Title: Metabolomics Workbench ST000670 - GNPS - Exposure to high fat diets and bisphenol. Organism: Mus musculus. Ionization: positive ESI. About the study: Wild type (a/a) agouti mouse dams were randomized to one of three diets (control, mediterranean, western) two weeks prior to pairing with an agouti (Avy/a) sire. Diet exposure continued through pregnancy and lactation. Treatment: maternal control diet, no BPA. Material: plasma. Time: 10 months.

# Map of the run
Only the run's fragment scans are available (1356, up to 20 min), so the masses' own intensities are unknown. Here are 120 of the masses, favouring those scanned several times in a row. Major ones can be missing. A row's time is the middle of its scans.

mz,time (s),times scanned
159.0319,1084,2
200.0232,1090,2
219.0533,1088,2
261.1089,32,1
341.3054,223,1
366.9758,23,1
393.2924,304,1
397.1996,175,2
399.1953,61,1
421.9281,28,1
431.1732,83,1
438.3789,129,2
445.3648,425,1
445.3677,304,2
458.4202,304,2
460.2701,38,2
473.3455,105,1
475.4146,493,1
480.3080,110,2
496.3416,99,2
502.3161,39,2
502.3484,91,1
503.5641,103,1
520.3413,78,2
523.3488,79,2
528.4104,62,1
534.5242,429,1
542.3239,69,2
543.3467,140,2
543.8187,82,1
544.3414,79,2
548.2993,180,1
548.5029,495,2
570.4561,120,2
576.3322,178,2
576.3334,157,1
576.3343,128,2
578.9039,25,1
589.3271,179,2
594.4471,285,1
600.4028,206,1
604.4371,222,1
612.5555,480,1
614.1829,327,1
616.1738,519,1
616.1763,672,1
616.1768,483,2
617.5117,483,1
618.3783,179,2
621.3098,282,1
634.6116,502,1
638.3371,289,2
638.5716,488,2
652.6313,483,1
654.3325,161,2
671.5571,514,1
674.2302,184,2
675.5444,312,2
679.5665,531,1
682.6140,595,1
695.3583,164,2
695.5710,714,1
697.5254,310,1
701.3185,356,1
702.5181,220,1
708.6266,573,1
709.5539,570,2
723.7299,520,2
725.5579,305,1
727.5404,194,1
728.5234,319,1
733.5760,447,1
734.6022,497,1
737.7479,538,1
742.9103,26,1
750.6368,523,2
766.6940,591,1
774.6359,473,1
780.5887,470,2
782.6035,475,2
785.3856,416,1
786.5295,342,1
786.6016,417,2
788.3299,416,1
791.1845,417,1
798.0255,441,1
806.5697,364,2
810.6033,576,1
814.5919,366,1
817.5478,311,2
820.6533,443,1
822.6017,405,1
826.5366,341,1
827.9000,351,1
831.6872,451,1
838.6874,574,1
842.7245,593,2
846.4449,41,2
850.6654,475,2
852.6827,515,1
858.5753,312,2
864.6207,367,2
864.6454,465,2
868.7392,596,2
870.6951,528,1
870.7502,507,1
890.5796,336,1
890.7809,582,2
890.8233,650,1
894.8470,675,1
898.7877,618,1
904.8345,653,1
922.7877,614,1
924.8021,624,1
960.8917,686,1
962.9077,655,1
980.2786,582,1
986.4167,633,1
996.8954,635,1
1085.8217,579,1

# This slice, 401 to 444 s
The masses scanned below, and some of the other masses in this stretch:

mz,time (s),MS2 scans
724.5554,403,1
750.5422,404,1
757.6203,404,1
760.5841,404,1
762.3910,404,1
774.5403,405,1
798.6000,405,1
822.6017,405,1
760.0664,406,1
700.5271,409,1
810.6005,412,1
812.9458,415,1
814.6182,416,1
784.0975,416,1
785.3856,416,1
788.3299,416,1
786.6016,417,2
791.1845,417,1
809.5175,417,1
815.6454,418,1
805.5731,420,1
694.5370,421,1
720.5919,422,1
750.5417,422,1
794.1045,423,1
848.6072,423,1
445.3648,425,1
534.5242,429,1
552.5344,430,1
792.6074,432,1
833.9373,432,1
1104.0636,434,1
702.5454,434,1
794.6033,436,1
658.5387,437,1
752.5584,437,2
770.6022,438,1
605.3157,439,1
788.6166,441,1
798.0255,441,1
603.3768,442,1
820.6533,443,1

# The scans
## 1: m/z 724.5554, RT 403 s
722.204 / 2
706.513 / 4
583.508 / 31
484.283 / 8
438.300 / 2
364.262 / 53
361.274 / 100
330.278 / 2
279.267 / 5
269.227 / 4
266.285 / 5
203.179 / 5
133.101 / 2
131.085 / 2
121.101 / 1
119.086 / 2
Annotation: Tentative formulas, best first: C45H74NO6+, score 0.12. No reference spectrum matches.

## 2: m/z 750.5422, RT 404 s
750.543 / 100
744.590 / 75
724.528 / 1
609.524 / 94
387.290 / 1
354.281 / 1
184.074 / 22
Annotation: Ion formula probably C43H77NO7P+. Confidence 0.84.
Peaks:
  184.074: C5H15NO4P+
  609.524: C41H69O3+
  750.543: C43H77NO7P+ precursor

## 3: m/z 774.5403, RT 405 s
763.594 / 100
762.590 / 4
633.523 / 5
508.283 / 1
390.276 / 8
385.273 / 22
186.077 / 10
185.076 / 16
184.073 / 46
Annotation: Composition C45H77NO7P+; not identified further.

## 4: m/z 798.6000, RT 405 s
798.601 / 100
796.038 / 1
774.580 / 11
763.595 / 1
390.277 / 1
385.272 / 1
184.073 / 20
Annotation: Ion formula probably C45H85NO8P+. Confidence 0.81.
Peaks:
  184.073: C5H15NO4P+
  798.601: C45H85NO8P+ precursor

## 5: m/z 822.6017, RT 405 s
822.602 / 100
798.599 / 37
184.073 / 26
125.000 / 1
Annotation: Ion formula probably C47H85NO8P+.

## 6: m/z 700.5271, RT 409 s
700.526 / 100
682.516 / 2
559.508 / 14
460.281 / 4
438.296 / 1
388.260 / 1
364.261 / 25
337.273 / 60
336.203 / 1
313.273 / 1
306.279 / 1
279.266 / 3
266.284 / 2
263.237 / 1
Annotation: Tentatively the lipid PE O-34:3 (C39H74NO7P, [M+H]+). Confidence 0.58.
Peaks:
  279.266: C19H35O+
  337.273: C21H37O3+
  364.261: C18H39NO4P+
  460.281: C23H43NO6P+
  559.508: C37H67O3+
  700.526: C39H75NO7P+ precursor

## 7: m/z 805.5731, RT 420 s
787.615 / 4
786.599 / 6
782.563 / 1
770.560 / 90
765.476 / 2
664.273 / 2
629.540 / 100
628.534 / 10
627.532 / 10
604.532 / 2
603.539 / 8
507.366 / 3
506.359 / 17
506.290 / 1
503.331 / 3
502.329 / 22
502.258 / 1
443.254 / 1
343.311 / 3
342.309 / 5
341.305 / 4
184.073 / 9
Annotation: Tentatively the lipid PS 36:2 (C42H78NO10P, [M+NH4]+). Confidence 0.56.
Peaks:
  184.073: C5H15NO4P+
  502.329: C26H49NO6P+
  506.359: C26H53NO6P+
  628.534: C40H70NO4+
  629.540: C36H74N2O4P+

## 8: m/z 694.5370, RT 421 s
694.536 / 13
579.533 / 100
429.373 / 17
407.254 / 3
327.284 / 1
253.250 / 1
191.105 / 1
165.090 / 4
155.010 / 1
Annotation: Ion formula probably C37H77NO8P+. A better scan would help confirm this.

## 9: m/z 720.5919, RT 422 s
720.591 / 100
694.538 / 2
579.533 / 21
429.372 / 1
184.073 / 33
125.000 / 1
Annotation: ether phosphatidylcholine; PC O-32:0; C40H82NO7P; [M+H]+. Only the total of carbons and double bonds is known.
Peaks:
  184.073: C5H15NO4P+
  579.533: C37H71O4+
  720.591: C40H83NO7P+ precursor

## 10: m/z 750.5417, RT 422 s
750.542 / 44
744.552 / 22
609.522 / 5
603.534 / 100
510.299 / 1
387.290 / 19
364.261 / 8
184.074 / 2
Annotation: Ion formula probably C43H77NO7P+. Confidence 0.83.
Peaks:
  387.290: C25H39O3+
  603.534: C39H71O4+
  750.542: C43H77NO7P+ precursor

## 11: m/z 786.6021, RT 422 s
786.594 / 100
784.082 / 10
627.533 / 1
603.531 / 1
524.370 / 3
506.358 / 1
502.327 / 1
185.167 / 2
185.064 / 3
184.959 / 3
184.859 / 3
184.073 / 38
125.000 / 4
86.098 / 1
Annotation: Fragments are those of a phosphatidylcholine. Mass fits PC 36:2, C44H84NO8P, as [M+H]+. Only the total of carbons and double bonds is known.
Peaks:
  125.000: C2H6O4P+
  184.073: C5H15NO4P+
  524.370: C26H55NO7P+
  786.594: C44H85NO8P+ precursor

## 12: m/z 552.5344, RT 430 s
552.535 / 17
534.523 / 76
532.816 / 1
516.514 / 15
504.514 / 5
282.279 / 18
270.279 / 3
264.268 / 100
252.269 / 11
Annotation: Lipid: Cer 18:1;O2/17:0 (C35H69NO3, [M+H]+).
Peaks:
  252.269: C17H34N+
  264.268: C18H34N+
  282.279: C18H36NO+
  504.514: C34H66NO+ loss of CH4O2
  516.514: C35H66NO+ loss of 2 H2O
  534.523: C35H68NO2+ loss of H2O
  552.535: C35H70NO3+ precursor

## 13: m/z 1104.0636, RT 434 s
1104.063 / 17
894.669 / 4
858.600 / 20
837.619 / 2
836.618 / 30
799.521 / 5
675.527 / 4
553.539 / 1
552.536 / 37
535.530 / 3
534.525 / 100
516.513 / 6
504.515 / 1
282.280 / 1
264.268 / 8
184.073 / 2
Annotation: Comes out with scan 12, and the two masses fit one molecule, C35H69NO3, as [M+H]+ there and [2M+H]+ here. The ion is then C70H139N2O6+.

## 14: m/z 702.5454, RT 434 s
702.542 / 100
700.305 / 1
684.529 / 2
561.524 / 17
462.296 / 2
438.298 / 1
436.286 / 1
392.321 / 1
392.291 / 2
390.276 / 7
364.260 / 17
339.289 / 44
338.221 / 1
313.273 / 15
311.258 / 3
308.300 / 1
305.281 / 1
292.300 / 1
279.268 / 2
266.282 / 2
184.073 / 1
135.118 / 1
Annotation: Likely formula C39H76NO7P ([M+H]+, ion C39H77NO7P+). Confidence 1.00.
Peaks:
  279.268: C19H35O+
  311.258: C19H35O3+
  313.273: C19H37O3+
  339.289: C21H39O3+
  364.260: C18H39NO4P+
  390.276: C20H41NO4P+
  392.291: C20H43NO4P+
  462.296: C23H45NO6P+
  561.524: C37H69O3+
  702.542: C39H77NO7P+ precursor

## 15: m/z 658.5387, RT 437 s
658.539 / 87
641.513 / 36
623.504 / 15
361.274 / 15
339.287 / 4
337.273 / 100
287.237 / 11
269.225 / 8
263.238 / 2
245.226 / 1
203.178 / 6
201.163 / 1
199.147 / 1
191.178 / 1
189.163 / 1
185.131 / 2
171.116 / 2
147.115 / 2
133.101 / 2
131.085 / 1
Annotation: Level 3: DG 18:2_20:4 | C41H68O5 | [M+NH4]+. Double-bond positions are not determined.
Peaks:
  203.178: C15H23+
  269.225: C20H29+
  287.237: C20H31O+
  337.273: C21H37O3+
  361.274: C23H37O3+
  623.504: C41H67O4+ loss of H2O + NH3
  641.513: C41H69O5+ loss of NH3
  658.539: C41H72NO5+ precursor

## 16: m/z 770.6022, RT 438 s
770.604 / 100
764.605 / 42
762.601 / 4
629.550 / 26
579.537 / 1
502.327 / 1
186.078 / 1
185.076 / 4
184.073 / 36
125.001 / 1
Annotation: [M+H]+ of PC O-36:3, C44H84NO7P (rule-based lipid annotation). Only the total of carbons and double bonds is known.
Peaks:
  184.073: C5H15NO4P+
  629.550: C41H73O4+
  770.604: C44H85NO7P+ precursor

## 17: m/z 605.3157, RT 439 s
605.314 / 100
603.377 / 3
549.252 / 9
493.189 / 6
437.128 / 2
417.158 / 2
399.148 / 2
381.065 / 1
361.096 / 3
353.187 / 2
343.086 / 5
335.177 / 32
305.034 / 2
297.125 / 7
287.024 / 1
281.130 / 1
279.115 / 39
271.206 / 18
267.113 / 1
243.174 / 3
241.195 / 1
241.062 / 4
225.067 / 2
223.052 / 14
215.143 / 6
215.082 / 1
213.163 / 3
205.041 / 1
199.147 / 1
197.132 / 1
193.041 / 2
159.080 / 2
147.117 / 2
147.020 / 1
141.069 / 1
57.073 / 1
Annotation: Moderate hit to Bis (2,4-di-tert-butylphenyl) pentaerythritol diphosphite, CC(C)(C)c1cc(C(C)(C)C)ccc1OP1OCC2(COP(Oc3ccc(C(C)(C)C)cc3C(C)(C)C)OC2)CO1; C33H50O6P2 as [M+H]+. The formula is firmer than the structure.
Peaks:
  159.080: C11H11O+
  213.163: C16H21+
  215.143: C15H19O+
  223.052: C11H12O3P+
  243.174: C17H23O+
  271.206: C19H27O+
  605.314: C33H51O6P2+ precursor

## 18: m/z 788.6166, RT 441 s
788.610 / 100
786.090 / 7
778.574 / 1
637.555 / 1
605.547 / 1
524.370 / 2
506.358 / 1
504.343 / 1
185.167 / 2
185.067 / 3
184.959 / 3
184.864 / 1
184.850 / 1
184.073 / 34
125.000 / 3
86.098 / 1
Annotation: Fragments are those of a phosphatidylcholine. Mass fits PC 36:1, C44H86NO8P, as [M+H]+.
Peaks:
  125.000: C2H6O4P+
  184.073: C5H15NO4P+
  524.370: C26H55NO7P+
  788.610: C44H87NO8P+ precursor

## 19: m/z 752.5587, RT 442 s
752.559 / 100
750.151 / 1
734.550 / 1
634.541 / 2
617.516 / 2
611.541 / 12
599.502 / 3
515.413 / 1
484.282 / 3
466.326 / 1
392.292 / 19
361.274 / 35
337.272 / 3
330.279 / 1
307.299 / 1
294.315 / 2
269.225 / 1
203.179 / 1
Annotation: [M+H]+ of PE O-38:5, C43H78NO7P. Confidence 0.98.
Peaks:
  294.315: C20H40N+
  337.272: C21H37O3+
  361.274: C23H37O3+
  484.282: C25H43NO6P+
  599.502: C39H67O4+
  611.541: C41H71O3+
  734.550: C43H77NO6P+ loss of H2O
  752.559: C43H79NO7P+ precursor

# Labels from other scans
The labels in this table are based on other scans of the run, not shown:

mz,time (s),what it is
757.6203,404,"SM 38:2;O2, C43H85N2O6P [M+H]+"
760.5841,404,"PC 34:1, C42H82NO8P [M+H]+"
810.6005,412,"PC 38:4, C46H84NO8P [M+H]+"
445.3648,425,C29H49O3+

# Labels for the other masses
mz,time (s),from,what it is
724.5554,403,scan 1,unlabelled
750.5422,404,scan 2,tentatively C43H77NO7P+
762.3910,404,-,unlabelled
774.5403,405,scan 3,probably C45H77NO7P+
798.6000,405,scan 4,tentatively C45H85NO8P+
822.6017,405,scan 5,tentatively C47H85NO8P+
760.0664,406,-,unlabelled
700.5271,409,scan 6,"tentatively PE O-34:3, C39H74NO7P [M+H]+"
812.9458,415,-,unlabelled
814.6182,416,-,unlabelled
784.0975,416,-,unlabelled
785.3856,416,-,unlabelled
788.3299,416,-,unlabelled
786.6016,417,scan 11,"PC 36:2, C44H84NO8P [M+H]+"
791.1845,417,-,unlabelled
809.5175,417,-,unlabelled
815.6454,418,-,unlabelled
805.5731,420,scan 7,"tentatively PS 36:2, C42H78NO10P [M+NH4]+"
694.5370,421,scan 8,tentatively C37H77NO8P+
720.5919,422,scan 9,"PC O-32:0, C40H82NO7P [M+H]+"
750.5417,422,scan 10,tentatively C43H77NO7P+
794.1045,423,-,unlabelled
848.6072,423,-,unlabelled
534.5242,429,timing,probably [M+H-H2O]+ of the molecule that gives 552.5344 (Cer 18:1;O2/17:0)
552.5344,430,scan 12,"Cer 18:1;O2/17:0, C35H69NO3 [M+H]+"
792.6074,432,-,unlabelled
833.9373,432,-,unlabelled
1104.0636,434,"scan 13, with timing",probably [2M+H]+ of the molecule that gives 552.5344 (Cer 18:1;O2/17:0)
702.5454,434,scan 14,probably C39H76NO7P [M+H]+
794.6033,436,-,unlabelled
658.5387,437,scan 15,"DG 18:2_20:4, C41H68O5 [M+NH4]+"
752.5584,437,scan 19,"PE O-38:5, C43H78NO7P [M+H]+"
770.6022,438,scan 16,"PC O-36:3, C44H84NO7P [M+H]+"
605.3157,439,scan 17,"tentatively Bis (2,4-di-tert-butylphenyl) pentaerythritol diphosphite or an isomer, C33H50O6P2 [M+H]+, usually a lab contaminant"
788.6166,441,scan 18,"PC 36:1, C44H86NO8P [M+H]+"
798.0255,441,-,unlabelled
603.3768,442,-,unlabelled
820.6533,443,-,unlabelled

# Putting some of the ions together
- At 430 s, 3 masses probably come from one molecule, Cer 18:1;O2/17:0 (C35H69NO3): 552.5344 [M+H]+, 534.5242 [M+H-H2O]+ and 1104.0636 [2M+H]+.